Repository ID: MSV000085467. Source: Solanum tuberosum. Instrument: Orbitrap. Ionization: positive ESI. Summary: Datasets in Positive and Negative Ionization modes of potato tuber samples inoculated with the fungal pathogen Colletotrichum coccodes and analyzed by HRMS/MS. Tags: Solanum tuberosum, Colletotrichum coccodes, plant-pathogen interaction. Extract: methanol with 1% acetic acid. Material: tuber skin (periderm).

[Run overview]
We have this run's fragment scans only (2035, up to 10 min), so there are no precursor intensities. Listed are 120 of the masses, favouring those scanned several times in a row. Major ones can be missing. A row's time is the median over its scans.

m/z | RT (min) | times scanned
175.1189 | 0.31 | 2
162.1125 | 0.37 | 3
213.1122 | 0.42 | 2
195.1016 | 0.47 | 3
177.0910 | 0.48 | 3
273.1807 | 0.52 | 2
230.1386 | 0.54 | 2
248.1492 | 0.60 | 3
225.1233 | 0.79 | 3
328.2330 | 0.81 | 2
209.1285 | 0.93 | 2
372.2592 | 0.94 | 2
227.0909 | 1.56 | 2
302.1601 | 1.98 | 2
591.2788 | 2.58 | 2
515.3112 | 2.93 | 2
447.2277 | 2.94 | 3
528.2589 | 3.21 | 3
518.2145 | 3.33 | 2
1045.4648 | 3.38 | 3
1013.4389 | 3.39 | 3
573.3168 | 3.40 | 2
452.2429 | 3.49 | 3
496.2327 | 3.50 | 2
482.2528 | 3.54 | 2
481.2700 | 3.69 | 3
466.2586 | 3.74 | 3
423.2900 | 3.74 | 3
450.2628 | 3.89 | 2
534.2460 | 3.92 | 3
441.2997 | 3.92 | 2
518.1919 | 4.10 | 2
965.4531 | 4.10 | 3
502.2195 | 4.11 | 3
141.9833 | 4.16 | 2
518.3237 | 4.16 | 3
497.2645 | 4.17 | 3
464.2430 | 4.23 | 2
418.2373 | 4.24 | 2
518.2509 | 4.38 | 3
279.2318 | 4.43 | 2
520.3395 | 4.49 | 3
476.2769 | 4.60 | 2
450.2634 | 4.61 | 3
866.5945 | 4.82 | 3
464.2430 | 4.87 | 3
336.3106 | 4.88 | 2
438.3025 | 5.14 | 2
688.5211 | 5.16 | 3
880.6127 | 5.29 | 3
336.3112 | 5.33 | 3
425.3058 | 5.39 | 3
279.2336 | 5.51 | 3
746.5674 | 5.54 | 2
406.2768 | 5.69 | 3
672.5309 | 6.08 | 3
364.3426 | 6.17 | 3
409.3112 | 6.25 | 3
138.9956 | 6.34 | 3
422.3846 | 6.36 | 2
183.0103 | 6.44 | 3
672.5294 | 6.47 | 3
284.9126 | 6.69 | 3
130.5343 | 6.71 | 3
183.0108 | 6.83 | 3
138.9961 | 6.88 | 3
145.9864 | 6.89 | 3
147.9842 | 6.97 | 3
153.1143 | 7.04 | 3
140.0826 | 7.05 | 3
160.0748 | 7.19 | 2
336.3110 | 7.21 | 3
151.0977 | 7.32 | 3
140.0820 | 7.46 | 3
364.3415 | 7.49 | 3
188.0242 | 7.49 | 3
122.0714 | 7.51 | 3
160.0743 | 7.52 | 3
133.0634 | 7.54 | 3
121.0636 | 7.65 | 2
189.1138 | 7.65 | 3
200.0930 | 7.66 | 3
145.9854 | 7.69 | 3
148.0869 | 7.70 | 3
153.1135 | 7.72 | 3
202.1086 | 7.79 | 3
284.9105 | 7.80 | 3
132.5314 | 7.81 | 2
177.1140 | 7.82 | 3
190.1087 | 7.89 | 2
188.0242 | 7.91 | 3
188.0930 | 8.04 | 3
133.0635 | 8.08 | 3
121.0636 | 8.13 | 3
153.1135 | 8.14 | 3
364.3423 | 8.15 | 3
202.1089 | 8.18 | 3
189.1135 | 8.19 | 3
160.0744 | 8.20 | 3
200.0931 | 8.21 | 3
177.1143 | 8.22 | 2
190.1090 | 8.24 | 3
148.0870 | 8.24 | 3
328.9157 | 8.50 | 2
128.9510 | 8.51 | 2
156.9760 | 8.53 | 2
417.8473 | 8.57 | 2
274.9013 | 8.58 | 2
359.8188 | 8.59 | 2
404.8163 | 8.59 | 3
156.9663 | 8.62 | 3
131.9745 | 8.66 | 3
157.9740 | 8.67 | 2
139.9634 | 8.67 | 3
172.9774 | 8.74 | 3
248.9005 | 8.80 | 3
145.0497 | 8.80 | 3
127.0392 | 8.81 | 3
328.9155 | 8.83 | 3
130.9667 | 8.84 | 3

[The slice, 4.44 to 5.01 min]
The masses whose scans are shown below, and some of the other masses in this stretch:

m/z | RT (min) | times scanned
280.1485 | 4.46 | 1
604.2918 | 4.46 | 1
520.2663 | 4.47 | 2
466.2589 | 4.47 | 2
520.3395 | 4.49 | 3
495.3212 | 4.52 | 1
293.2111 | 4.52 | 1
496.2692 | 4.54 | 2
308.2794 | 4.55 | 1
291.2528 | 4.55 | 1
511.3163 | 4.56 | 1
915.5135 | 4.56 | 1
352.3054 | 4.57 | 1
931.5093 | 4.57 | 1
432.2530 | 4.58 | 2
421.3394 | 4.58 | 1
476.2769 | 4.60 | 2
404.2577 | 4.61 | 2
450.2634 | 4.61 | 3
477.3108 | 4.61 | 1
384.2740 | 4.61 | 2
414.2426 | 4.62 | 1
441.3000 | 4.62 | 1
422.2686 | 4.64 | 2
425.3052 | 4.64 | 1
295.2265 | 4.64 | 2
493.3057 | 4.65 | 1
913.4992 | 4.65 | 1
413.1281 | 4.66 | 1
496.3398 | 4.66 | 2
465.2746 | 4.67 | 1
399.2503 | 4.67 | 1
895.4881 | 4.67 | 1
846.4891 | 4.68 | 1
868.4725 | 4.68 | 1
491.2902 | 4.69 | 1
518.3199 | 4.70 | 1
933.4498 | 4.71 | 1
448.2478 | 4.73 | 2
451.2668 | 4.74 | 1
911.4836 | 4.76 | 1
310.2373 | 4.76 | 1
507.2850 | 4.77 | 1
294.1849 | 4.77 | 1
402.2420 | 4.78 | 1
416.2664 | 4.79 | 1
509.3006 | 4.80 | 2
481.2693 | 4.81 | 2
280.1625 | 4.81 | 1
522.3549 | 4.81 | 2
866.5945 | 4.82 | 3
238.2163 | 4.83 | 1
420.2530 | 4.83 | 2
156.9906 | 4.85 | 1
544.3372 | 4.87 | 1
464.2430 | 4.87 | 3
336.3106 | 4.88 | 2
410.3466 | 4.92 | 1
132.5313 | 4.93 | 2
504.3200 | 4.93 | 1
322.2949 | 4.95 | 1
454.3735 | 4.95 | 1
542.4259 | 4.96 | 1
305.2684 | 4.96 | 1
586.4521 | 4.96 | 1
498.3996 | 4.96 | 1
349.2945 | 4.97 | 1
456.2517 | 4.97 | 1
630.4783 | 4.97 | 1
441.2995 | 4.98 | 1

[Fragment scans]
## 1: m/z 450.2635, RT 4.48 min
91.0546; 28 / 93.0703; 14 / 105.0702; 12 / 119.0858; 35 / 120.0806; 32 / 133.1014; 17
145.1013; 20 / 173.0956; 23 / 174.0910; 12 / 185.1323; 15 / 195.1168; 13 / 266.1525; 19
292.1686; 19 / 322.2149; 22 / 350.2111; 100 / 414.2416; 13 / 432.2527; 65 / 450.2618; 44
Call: Composition C28H36NO4+; not identified further.
Peak assignments: 91.0546 C7H7+ | 93.0703 C7H9+ | 105.0702 C8H9+ | 119.0858 C9H11+ | 120.0806 C8H10N+ | 133.1014 C10H13+ | 145.1013 C11H13+ | 173.0956 C12H13O+ | 174.0910 C11H12NO+ | 185.1323 C14H17+ | 195.1168 C15H15+ | 266.1525 C15H22O4+• | 292.1686 C17H24O4+• | 322.2149 C19H30O4+• | 350.2111 C23H28NO2+ loss of C5H8O2 | 432.2527 C28H34NO3+ loss of H2O | 450.2618 C28H36NO4+ precursor

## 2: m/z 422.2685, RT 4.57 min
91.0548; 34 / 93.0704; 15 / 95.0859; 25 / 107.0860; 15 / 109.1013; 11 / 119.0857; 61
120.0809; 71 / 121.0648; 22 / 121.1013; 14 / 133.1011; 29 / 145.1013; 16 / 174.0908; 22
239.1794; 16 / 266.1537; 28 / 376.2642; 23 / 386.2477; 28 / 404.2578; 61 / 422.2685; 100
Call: Composition C27H36NO3+; not identified further.
Peak assignments: 91.0548 C7H7+ | 93.0704 C7H9+ | 95.0859 C7H11+ | 107.0860 C8H11+ | 109.1013 C8H13+ | 119.0857 C9H11+ | 120.0809 C8H10N+ | 121.0648 C8H9O+ | 121.1013 C9H13+ | 133.1011 C10H13+ | 145.1013 C11H13+ | 174.0908 C11H12NO+ | 239.1794 C18H23+ loss of C9H13NO3 | 266.1537 C18H20NO+ loss of C9H16O2 | 376.2642 C26H34NO+ loss of CH2O2 | 386.2477 C27H32NO+ loss of 2 H2O | 404.2578 C27H34NO2+ loss of H2O | 422.2685 C27H36NO3+ precursor

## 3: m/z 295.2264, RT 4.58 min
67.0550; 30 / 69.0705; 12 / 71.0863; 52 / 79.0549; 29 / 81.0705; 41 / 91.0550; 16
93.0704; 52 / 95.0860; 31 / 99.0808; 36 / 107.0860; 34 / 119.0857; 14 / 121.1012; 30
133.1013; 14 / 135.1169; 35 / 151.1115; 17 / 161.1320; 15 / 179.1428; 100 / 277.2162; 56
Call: [M+H]+ of FA 18:3;O, C18H30O3; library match, given at the level the spectrum supports. Only the carbons, unsaturation and extra oxygens of the chain are known. Class: fatty acid.
Peak assignments: 67.0550 C5H7+ | 69.0705 C5H9+ | 71.0863 C5H11+ | 79.0549 C6H7+ | 81.0705 C6H9+ | 91.0550 C7H7+ | 93.0704 C7H9+ | 95.0860 C7H11+ | 99.0808 C6H11O+ loss of C12H20O2 | 107.0860 C8H11+ loss of C10H20O3 | 119.0857 C9H11+ loss of C9H20O3 | 121.1012 C9H13+ loss of C9H18O3 | 133.1013 C10H13+ loss of C8H18O3 | 135.1169 C10H15+ loss of C8H16O3 | 151.1115 C10H15O+ loss of C8H16O2 | 161.1320 C12H17+ loss of C6H14O3 | 179.1428 C12H19O+ loss of C6H12O2 | 277.2162 C18H29O2+ loss of H2O

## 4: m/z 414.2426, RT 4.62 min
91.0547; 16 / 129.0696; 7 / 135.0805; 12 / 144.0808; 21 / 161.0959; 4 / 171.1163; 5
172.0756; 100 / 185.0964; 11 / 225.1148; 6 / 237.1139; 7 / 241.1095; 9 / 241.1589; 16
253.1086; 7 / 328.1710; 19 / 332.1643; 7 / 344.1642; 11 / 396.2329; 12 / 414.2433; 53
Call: Best ion formula, uncertain: C28H32NO2+.
Peak assignments: 91.0547 C7H7+ | 129.0696 C10H9+ | 135.0805 C9H11O+ | 144.0808 C10H10N+ | 171.1163 C13H15+ | 172.0756 C11H10NO+ | 185.0964 C13H13O+ | 241.1589 C17H21O+ loss of C11H11NO | 328.1710 C23H22NO+ loss of C5H10O | 332.1643 C22H22NO2+ loss of C6H10 | 344.1642 C23H22NO2+ loss of C5H10 | 396.2329 C28H30NO+ loss of H2O | 414.2433 C28H32NO2+ precursor

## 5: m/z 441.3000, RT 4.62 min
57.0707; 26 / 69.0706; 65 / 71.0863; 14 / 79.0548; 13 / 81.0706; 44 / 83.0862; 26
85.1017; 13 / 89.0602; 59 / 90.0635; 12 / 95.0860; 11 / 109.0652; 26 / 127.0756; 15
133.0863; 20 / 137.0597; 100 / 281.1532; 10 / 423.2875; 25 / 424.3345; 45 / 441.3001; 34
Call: Best ion formula, uncertain: C28H41O4+.
Peak assignments: 57.0707 C4H9+ | 69.0706 C5H9+ | 71.0863 C5H11+ | 79.0548 C6H7+ | 81.0706 C6H9+ | 83.0862 C6H11+ | 85.1017 C6H13+ | 95.0860 C7H11+ | 109.0652 C7H9O+ | 127.0756 C7H11O2+ | 137.0597 C8H9O2+ | 281.1532 C19H21O2+ loss of C9H20O2 | 441.3001 C28H41O4+ precursor

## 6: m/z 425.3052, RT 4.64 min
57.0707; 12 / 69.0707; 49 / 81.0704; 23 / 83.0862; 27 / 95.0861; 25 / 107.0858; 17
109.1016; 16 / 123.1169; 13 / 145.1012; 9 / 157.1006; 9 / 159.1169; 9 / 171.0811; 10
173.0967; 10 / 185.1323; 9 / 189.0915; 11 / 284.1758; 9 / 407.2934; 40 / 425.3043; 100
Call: Composition C28H41O3+; not identified further. Class: Steroids and steroid derivatives.
Peak assignments: 57.0707 C4H9+ | 69.0707 C5H9+ | 81.0704 C6H9+ | 83.0862 C6H11+ | 95.0861 C7H11+ | 107.0858 C8H11+ | 109.1016 C8H13+ | 123.1169 C9H15+ | 145.1012 C11H13+ | 157.1006 C12H13+ | 159.1169 C12H15+ | 171.0811 C12H11O+ | 173.0967 C12H13O+ | 185.1323 C14H17+ | 189.0915 C12H13O2+ | 425.3043 C28H41O3+ precursor

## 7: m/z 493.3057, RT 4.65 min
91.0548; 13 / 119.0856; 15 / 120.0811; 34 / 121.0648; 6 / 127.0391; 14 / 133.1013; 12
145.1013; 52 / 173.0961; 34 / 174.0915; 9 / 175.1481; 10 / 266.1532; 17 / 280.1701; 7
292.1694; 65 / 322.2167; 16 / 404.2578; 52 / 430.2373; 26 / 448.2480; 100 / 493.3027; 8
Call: Composition C30H41N2O4+; not identified further.
Peak assignments: 91.0548 C7H7+ | 119.0856 C9H11+ | 120.0811 C8H10N+ | 121.0648 C8H9O+ | 127.0391 C6H7O3+ | 133.1013 C10H13+ | 145.1013 C11H13+ | 173.0961 C12H13O+ | 174.0915 C11H12NO+ | 175.1481 C13H19+ | 280.1701 C19H22NO+ | 292.1694 C20H22NO+ | 322.2167 C22H28NO+ loss of C8H13NO3 | 404.2578 C27H34NO2+ loss of C3H7NO2 | 430.2373 C28H32NO3+ | 448.2480 C28H34NO4+ loss of C2H7N | 493.3027 C30H41N2O4+ precursor

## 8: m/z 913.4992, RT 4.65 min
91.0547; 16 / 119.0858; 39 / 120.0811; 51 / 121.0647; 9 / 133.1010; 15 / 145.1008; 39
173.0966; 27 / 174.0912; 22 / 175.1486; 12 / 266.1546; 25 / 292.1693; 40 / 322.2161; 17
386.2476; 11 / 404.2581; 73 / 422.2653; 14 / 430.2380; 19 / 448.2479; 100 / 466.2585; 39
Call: By mass alone: 133.1010 C10H13+, 120.0811 C8H10N+, 119.0858 C9H11+, 91.0547 C7H7+.

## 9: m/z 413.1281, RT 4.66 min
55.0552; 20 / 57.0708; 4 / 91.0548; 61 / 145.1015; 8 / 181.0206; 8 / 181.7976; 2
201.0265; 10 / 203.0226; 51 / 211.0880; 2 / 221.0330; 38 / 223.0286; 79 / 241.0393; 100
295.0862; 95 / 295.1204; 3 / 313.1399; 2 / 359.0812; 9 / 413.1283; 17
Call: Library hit: O=C(Cc1ccccc1)NC(=NOCC1CC1)c1c(C(F)(F)F)ccc(F)c1F; C20H17F5N2O2; [M+H]+.
Peak assignments: 55.0552 C4H7+ (piece *CC1CC1) | 145.1015 C11H13+ | 221.0330 C11H4F3N2+ loss of C9H14F2O2 | 413.1283 C20H18F5N2O2+ precursor

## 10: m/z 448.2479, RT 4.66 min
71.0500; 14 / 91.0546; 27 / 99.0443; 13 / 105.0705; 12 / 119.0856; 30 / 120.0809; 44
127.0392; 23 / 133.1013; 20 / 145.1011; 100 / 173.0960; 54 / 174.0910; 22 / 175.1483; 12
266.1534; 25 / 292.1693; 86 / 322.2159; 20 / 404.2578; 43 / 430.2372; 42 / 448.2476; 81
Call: Composition C28H34NO4+; not identified further.
Peak assignments: 71.0500 C4H7O+ | 91.0546 C7H7+ | 99.0443 C5H7O2+ | 105.0705 C8H9+ | 119.0856 C9H11+ | 120.0809 C8H10N+ | 127.0392 C6H7O3+ | 133.1013 C10H13+ | 145.1011 C11H13+ | 173.0960 C12H13O+ | 174.0910 C11H12NO+ | 175.1483 C13H19+ | 292.1693 C20H22NO+ loss of C8H12O3 | 404.2578 C27H34NO2+ loss of CO2 | 430.2372 C28H32NO3+ loss of H2O | 448.2476 C28H34NO4+ precursor

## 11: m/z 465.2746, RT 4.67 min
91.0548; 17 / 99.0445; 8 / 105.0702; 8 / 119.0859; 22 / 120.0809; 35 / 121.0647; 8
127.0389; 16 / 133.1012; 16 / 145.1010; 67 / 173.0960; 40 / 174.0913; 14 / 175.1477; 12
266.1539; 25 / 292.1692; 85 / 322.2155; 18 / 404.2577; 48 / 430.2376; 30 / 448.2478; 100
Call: Composition C28H37N2O4+; not identified further.
Peak assignments: 91.0548 C7H7+ | 99.0445 C5H7O2+ | 105.0702 C8H9+ | 119.0859 C9H11+ | 120.0809 C8H10N+ | 121.0647 C8H9O+ | 127.0389 C6H7O3+ | 133.1012 C10H13+ | 145.1010 C11H13+ | 173.0960 C12H13O+ | 174.0913 C11H12NO+ | 175.1477 C13H19+ | 266.1539 C18H20NO+ loss of C10H17NO3 | 292.1692 C20H22NO+ loss of C8H15NO3 | 322.2155 C19H30O4+• | 404.2577 C27H34NO2+ loss of CH3NO2 | 430.2376 C28H32NO3+ loss of H2O + NH3 | 448.2478 C28H34NO4+ loss of NH3
Chance of each structure for C28H33NO4 [M+NH4]+: 0.22 arthriniumnin A, CC1=CCC(=O)OC23C(=O)NC(Cc4ccccc4)C2C(C)C(C)=CC3C=CCC(C)C1=O | 0.78 something else

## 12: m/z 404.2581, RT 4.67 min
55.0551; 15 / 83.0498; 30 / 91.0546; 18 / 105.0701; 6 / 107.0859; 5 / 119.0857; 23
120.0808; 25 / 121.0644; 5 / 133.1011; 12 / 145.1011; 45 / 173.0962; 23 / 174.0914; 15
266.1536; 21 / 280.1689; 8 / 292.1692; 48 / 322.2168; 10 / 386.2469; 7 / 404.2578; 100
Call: Composition C27H34NO2+; not identified further.
Peak assignments: 55.0551 C4H7+ | 83.0498 C5H7O+ | 91.0546 C7H7+ | 105.0701 C8H9+ | 107.0859 C8H11+ | 119.0857 C9H11+ | 120.0808 C8H10N+ | 121.0644 C8H9O+ | 133.1011 C10H13+ | 145.1011 C11H13+ | 173.0962 C12H13O+ | 174.0914 C11H12NO+ | 266.1536 C18H20NO+ loss of C9H14O | 292.1692 C20H22NO+ loss of C7H12O | 322.2168 C22H28NO+ loss of C5H6O | 404.2578 C27H34NO2+ precursor

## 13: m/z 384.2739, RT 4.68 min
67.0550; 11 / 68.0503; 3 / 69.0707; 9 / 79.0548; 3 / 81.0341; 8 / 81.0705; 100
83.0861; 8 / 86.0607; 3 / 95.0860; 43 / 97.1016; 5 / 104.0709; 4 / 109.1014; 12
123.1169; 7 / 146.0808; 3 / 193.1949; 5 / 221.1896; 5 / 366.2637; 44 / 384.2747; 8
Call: C21H38NO5+; most likely C21H37NO5 as [M+H]+. No structure assigned.
Peak assignments: 67.0550 C5H7+ | 69.0707 C5H9+ | 81.0341 C5H5O+ | 81.0705 C6H9+ | 83.0861 C6H11+ | 95.0860 C7H11+ | 97.1016 C7H13+ | 109.1014 C8H13+ | 123.1169 C9H15+ | 193.1949 C14H25+ loss of C7H13NO5 | 221.1896 C15H25O+ loss of C6H13NO4 | 366.2637 C21H36NO4+ loss of H2O | 384.2747 C21H38NO5+ precursor

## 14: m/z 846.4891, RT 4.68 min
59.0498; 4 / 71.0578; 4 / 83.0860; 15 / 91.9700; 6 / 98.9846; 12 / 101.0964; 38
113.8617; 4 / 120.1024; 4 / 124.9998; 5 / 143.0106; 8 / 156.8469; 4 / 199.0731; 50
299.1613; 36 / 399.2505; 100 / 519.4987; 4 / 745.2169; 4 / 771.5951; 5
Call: By mass alone: 101.0964 C6H13O+, 83.0860 C6H11+.

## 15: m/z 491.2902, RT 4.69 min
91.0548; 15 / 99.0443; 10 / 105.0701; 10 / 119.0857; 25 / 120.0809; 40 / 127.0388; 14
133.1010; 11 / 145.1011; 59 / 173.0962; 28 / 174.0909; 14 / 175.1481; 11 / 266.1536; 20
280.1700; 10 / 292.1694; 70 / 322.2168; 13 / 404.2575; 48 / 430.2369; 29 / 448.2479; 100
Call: Composition C30H39N2O4+; not identified further. This ion alone may not settle the call.
Peak assignments: 91.0548 C7H7+ | 99.0443 C5H7O2+ | 105.0701 C8H9+ | 119.0857 C9H11+ | 120.0809 C8H10N+ | 127.0388 C6H7O3+ | 133.1010 C10H13+ | 145.1011 C11H13+ | 173.0962 C12H13O+ | 174.0909 C11H12NO+ | 175.1481 C13H19+ | 266.1536 C18H20NO+ | 280.1700 C19H22NO+ | 292.1694 C20H22NO+ loss of C10H17NO3 | 322.2168 C22H28NO+ loss of C8H11NO3 | 430.2369 C28H32NO3+ loss of C2H7NO | 448.2479 C28H34NO4+ loss of C2H5N

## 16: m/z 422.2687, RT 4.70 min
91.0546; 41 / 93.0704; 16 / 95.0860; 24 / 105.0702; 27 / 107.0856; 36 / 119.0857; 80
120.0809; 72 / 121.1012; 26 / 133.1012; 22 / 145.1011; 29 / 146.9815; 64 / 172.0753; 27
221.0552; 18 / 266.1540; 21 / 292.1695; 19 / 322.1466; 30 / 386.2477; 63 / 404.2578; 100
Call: Composition C27H36NO3+; not identified further.
Peak assignments: 91.0546 C7H7+ | 93.0704 C7H9+ | 95.0860 C7H11+ | 105.0702 C8H9+ | 107.0856 C8H11+ | 119.0857 C9H11+ | 120.0809 C8H10N+ | 121.1012 C9H13+ | 133.1012 C10H13+ | 145.1011 C11H13+ | 172.0753 C11H10NO+ | 266.1540 C18H20NO+ loss of C9H16O2 | 292.1695 C20H22NO+ loss of C7H14O2 | 386.2477 C27H32NO+ loss of 2 H2O | 404.2578 C27H34NO2+ loss of H2O

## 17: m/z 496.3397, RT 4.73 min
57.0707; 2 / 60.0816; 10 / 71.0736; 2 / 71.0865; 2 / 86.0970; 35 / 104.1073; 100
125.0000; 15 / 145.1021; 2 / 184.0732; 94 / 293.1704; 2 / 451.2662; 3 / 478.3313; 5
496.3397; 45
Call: Fragments are those of a lysophosphatidylcholine. Mass fits LPC 16:0, C24H50NO7P, as [M+H]+.
Peak assignments: 60.0816 C3H10N+ | 86.0970 C5H12N+ | 104.1073 C5H14NO+ | 125.0000 C2H6O4P+ | 184.0732 C5H15NO4P+ | 478.3313 C24H49NO6P+ loss of H2O | 496.3397 C24H51NO7P+ precursor

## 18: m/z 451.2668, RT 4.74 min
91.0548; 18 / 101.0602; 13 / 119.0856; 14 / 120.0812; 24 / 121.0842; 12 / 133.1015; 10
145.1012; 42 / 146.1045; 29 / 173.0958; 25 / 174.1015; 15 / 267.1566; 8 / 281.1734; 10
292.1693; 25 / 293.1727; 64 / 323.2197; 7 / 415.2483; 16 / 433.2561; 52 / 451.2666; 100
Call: Composition C28H36NO4+; not identified further. What was isolated is the M+1 isotope of that ion.

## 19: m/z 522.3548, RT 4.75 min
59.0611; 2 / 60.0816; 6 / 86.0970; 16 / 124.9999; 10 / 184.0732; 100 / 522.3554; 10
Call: Composition C26H53NO7P+; not identified further. Class: Glycerophospholipids.
Peak assignments: 60.0816 C3H10N+ | 86.0970 C5H12N+ | 124.9999 C2H6O4P+ | 184.0732 C5H15NO4P+ | 522.3554 C26H53NO7P+ precursor

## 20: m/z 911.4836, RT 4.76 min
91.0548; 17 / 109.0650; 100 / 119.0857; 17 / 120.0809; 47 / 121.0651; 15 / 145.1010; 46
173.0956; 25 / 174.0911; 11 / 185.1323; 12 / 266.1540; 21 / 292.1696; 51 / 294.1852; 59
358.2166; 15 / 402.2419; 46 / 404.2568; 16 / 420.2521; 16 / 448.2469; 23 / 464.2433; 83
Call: By mass alone: 145.1010 C11H13+, 121.0651 C8H9O+, 120.0809 C8H10N+, 119.0857 C9H11+, 109.0650 C7H9O+, 91.0548 C7H7+.

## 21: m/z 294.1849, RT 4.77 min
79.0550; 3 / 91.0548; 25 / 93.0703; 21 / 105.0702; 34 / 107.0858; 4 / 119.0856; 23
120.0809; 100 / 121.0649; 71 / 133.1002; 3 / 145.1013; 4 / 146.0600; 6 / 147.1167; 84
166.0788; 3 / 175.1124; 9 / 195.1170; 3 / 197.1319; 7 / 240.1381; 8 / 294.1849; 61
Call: Composition C20H24NO+; not identified further.
Peak assignments: 91.0548 C7H7+ | 93.0703 C7H9+ | 105.0702 C8H9+ loss of C12H15NO | 119.0856 C9H11+ loss of C11H13NO | 120.0809 C8H10N+ loss of C12H14O | 121.0649 C8H9O+ loss of C12H15N | 145.1013 C11H13+ loss of C9H11NO | 146.0600 C9H8NO+ loss of C11H16 | 147.1167 C11H15+ loss of C9H9NO | 175.1124 C12H15O+ loss of C8H9N | 240.1381 C16H18NO+ loss of C4H6 | 294.1849 C20H24NO+ precursor

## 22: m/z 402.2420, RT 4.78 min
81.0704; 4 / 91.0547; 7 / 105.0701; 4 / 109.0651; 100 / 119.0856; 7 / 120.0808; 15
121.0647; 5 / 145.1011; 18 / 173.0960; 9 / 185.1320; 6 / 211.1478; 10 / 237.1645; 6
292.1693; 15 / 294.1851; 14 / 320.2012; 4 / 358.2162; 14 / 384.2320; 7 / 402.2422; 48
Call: Composition C27H32NO2+; not identified further.
Peak assignments: 81.0704 C6H9+ | 91.0547 C7H7+ | 105.0701 C8H9+ | 109.0651 C7H9O+ | 119.0856 C9H11+ | 120.0808 C8H10N+ | 121.0647 C8H9O+ | 145.1011 C11H13+ | 173.0960 C12H13O+ | 185.1320 C14H17+ | 211.1478 C16H19+ loss of C11H13NO2 | 237.1645 C18H21+ loss of C9H11NO2 | 292.1693 C20H22NO+ loss of C7H10O | 294.1851 C20H24NO+ loss of C7H8O | 320.2012 C22H26NO+ loss of C5H6O | 358.2162 C25H28NO+ loss of C2H4O | 384.2320 C27H30NO+ loss of H2O | 402.2422 C27H32NO2+ precursor

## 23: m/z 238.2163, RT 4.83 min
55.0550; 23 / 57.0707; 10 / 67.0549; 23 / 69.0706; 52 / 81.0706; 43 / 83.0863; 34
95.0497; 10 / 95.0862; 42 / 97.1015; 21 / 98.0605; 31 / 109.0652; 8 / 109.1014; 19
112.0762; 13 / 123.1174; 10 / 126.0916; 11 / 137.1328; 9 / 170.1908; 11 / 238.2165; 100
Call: Best ion formula, uncertain: C15H28NO+. The call may need more than this one scan.
Peak assignments: 55.0550 C4H7+ loss of C11H21NO | 57.0707 C4H9+ loss of C11H19NO | 67.0549 C5H7+ loss of C10H21NO | 69.0706 C5H9+ loss of C10H19NO | 81.0706 C6H9+ loss of C9H19NO | 83.0863 C6H11+ loss of C9H17NO | 95.0497 C6H7O+ loss of C9H21N | 95.0862 C7H11+ loss of C8H17NO | 97.1015 C7H13+ loss of C8H15NO | 98.0605 C5H8NO+ loss of C10H20 | 109.0652 C7H9O+ loss of C8H19N | 109.1014 C8H13+ loss of C7H15NO | 112.0762 C6H10NO+ loss of C9H18 | 123.1174 C9H15+ loss of C6H13NO | 126.0916 C7H12NO+ loss of C8H16 | 137.1328 C10H17+ loss of C5H11NO | 170.1908 C11H24N+ loss of C4H4O | 238.2165 C15H28NO+ precursor

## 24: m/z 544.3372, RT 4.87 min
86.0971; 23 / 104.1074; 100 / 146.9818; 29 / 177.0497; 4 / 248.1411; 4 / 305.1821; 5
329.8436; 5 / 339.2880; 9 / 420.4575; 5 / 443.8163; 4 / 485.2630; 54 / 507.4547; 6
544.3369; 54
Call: [M+Na]+ of LPC 18:1, C26H52NO7P; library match, given at the level the spectrum supports. The chain is known only by its carbons and double bonds. Class: lysophosphatidylcholine.
Peak assignments: 86.0971 C5H12N+ | 104.1074 C5H14NO+ | 146.9818 C2H5NaO4P+ | 339.2880 C19H40NaO3+ | 485.2630 C23H43NaO7P+ loss of C3H9N | 544.3369 C26H52NNaO7P+ precursor

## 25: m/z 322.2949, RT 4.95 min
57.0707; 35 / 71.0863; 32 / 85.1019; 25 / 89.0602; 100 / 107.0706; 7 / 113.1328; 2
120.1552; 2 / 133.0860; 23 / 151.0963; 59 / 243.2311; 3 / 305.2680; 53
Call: [M+NH4]+ of C17H36O4; probably 2-[2-(2-undecoxyethoxy)ethoxy]ethanol, CCCCCCCCCCCOCCOCCOCCO or a near isomer. Class: Organooxygen compounds.
Peak assignments: 57.0707 C4H9+ | 71.0863 C5H11+ | 85.1019 C6H13+ | 107.0706 C4H11O3+ | 151.0963 C6H15O4+ loss of C11H25N

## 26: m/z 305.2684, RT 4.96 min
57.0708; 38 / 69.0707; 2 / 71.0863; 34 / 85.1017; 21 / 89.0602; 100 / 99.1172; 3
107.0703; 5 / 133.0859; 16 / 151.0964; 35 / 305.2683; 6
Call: Elutes with scan 25, and the two masses fit one molecule, C17H36O4, as [M+NH4]+ there and [M+H]+ here. [M+H]+ of C17H36O4; probably 2-[2-(2-undecoxyethoxy)ethoxy]ethanol, CCCCCCCCCCCOCCOCCOCCO or a near isomer. Class: Organooxygen compounds.
Peak assignments: 57.0708 C4H9+ | 71.0863 C5H11+ | 85.1017 C6H13+ | 107.0703 C4H11O3+ loss of C13H26O | 151.0964 C6H15O4+ loss of C11H22 | 305.2683 C17H37O4+ precursor

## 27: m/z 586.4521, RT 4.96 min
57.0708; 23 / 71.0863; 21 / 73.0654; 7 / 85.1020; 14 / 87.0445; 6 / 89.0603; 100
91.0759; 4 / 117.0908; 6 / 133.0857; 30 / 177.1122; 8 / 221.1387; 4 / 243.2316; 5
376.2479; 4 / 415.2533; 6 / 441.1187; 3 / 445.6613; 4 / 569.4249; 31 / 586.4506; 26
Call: Tentatively CCCCCCCCCCCOCCOCCOCCOCCOCCOCCOCCOCCOCCO or a related isomer (C29H60O10, [M+NH4]+). Class: Organooxygen compounds.
Peak assignments: 57.0708 C4H9+ | 71.0863 C5H11+ | 73.0654 C4H9O+ | 85.1020 C6H13+ | 87.0445 C4H7O2+ | 89.0603 C4H9O2+ | 117.0908 C6H13O2+ | 133.0857 C6H13O3+ | 177.1122 C8H17O4+ | 243.2316 C15H31O2+ | 415.2533 C18H39O10+ loss of C11H25N | 586.4506 C29H64NO10+ precursor

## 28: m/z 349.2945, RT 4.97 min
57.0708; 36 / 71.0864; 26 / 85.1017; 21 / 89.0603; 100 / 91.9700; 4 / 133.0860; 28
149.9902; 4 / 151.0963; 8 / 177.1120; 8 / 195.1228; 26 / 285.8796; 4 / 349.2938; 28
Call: [M+H]+ of C19H40O5; probably 2-[2-[2-(2-undecoxyethoxy)ethoxy]ethoxy]ethanol, CCCCCCCCCCCOCCOCCOCCOCCO or a near isomer. Class: Organooxygen compounds.
Peak assignments: 57.0708 C4H9+ | 71.0864 C5H11+ | 85.1017 C6H13+ | 151.0963 C6H15O4+ loss of C13H26O | 195.1228 C8H19O5+ loss of C11H22 | 349.2938 C19H41O5+ precursor

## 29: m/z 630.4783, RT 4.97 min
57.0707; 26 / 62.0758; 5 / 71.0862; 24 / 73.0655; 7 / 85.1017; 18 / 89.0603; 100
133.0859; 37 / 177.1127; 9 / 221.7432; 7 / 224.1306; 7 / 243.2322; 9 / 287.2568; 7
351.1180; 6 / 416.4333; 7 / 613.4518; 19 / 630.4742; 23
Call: Tentatively CCCCCCCCCCCOCCOCCOCCOCCOCCOCCOCCOCCOCCOCCO or a related isomer (C31H64O11, [M+NH4]+). Class: Organooxygen compounds.
Peak assignments: 57.0707 C4H9+ | 71.0862 C5H11+ | 73.0655 C4H9O+ | 85.1017 C6H13+ | 89.0603 C4H9O2+ | 133.0859 C6H13O3+ | 177.1127 C8H17O4+ | 243.2322 C15H31O2+ | 613.4518 C31H65O11+ loss of NH3 | 630.4742 C31H68NO11+ precursor

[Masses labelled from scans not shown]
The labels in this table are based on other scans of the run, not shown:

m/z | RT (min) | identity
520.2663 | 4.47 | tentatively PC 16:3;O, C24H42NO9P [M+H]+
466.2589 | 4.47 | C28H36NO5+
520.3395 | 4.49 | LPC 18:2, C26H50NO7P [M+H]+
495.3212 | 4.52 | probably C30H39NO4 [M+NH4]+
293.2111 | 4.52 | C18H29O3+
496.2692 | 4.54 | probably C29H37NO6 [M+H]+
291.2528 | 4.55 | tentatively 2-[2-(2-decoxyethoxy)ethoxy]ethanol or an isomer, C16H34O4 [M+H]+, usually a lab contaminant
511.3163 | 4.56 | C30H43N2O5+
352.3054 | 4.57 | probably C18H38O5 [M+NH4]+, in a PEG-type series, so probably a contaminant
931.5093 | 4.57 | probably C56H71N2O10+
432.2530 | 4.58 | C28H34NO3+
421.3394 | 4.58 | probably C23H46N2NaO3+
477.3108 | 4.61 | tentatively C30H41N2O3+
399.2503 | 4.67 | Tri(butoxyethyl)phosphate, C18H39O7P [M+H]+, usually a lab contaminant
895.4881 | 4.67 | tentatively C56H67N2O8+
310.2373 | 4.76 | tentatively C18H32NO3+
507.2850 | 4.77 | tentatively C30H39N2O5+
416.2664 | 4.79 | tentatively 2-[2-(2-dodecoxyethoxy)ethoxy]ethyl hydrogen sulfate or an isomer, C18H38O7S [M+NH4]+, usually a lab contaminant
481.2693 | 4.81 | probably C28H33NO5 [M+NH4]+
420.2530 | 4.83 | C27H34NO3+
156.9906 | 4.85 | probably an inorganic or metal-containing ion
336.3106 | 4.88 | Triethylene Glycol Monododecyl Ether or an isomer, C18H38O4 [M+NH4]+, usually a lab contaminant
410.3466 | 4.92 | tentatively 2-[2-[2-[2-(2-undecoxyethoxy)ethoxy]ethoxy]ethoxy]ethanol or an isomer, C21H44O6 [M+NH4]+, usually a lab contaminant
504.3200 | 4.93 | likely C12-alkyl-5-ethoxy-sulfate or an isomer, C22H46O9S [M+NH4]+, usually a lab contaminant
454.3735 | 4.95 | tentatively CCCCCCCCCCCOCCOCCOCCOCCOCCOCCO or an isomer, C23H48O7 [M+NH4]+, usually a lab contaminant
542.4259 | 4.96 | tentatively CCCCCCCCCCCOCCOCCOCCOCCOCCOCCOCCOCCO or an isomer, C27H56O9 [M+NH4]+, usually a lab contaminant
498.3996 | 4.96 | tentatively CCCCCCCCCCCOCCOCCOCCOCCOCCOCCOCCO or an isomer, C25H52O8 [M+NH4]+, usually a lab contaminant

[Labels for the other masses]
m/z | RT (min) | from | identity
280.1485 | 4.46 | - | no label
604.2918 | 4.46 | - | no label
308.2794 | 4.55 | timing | probably [M+NH4]+ of the molecule that gives 291.2528 (tentatively 2-[2-(2-decoxyethoxy)ethoxy]ethanol or an isomer), usually a lab contaminant
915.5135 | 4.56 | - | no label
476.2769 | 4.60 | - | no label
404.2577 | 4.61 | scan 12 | C27H34NO2+
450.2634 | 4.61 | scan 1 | C28H36NO4+
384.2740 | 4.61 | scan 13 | probably C21H37NO5 [M+H]+
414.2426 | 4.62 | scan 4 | tentatively C28H32NO2+
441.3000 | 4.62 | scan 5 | tentatively C28H41O4+
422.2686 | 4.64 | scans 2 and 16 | C27H36NO3+
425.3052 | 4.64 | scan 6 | C28H41O3+
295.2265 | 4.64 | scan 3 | putatively FA 18:3;O, C18H30O3 [M+H]+
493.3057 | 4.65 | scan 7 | C30H41N2O4+
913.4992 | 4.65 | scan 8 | no label
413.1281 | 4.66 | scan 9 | putatively O=C(Cc1ccccc1)NC(=NOCC1CC1)c1c(C(F)(F)F)ccc(F)c1F, C20H17F5N2O2 [M+H]+
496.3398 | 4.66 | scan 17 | LPC 16:0, C24H50NO7P [M+H]+
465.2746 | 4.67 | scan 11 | C28H37N2O4+
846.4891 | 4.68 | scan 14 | no label
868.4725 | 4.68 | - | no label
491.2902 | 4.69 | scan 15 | probably C30H39N2O4+
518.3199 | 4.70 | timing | probably [M+Na]+ of the molecule that gives 496.3398 (LPC 16:0)
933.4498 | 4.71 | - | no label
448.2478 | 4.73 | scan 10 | C28H34NO4+
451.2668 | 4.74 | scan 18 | perhaps an isotope peak of C28H36NO4+
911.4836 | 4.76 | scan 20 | no label
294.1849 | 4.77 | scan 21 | C20H24NO+
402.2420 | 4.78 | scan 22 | C27H32NO2+
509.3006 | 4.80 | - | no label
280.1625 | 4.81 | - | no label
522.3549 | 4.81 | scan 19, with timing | probably [M+H]+ of the molecule that gives 544.3372 (putatively LPC 18:1)
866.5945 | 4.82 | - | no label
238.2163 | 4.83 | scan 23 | tentatively C15H28NO+
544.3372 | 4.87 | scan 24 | putatively LPC 18:1, C26H52NO7P [M+Na]+
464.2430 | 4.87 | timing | probably [M+H]+ of the molecule that gives 481.2693 (C28H33NO5)
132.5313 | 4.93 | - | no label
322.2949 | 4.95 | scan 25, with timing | probably [M+NH4]+ of the molecule that gives 305.2684 (likely 2-[2-(2-undecoxyethoxy)ethoxy]ethanol or an isomer), usually a lab contaminant
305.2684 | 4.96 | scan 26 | likely 2-[2-(2-undecoxyethoxy)ethoxy]ethanol or an isomer, C17H36O4 [M+H]+, usually a lab contaminant
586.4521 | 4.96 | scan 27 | tentatively CCCCCCCCCCCOCCOCCOCCOCCOCCOCCOCCOCCOCCO or an isomer, C29H60O10 [M+NH4]+, usually a lab contaminant
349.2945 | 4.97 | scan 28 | likely 2-[2-[2-(2-undecoxyethoxy)ethoxy]ethoxy]ethanol or an isomer, C19H40O5 [M+H]+, usually a lab contaminant
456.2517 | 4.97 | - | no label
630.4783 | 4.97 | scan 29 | tentatively CCCCCCCCCCCOCCOCCOCCOCCOCCOCCOCCOCCOCCOCCO or an isomer, C31H64O11 [M+NH4]+, usually a lab contaminant
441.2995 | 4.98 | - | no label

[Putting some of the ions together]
- At 4.55 min, 2 masses probably come from one molecule, tentatively 2-[2-(2-decoxyethoxy)ethoxy]ethanol or an isomer (C16H34O4), usually a lab contaminant: 291.2528 [M+H]+ and 308.2794 [M+NH4]+.
- At 4.66 min, 2 masses probably come from one molecule, LPC 16:0 (C24H50NO7P): 496.3398 [M+H]+ and 518.3199 [M+Na]+.
- At 4.81 min, 2 masses probably come from one molecule, C28H33NO5: 481.2693 [M+NH4]+ and 464.2430 [M+H]+.
- At 4.87 min, 2 masses probably come from one molecule, putatively LPC 18:1 (C26H52NO7P): 544.3372 [M+Na]+ and 522.3549 [M+H]+.
- At 4.96 min, 2 masses probably come from one molecule, likely 2-[2-(2-undecoxyethoxy)ethoxy]ethanol or an isomer (C17H36O4), usually a lab contaminant: 305.2684 [M+H]+ and 322.2949 [M+NH4]+.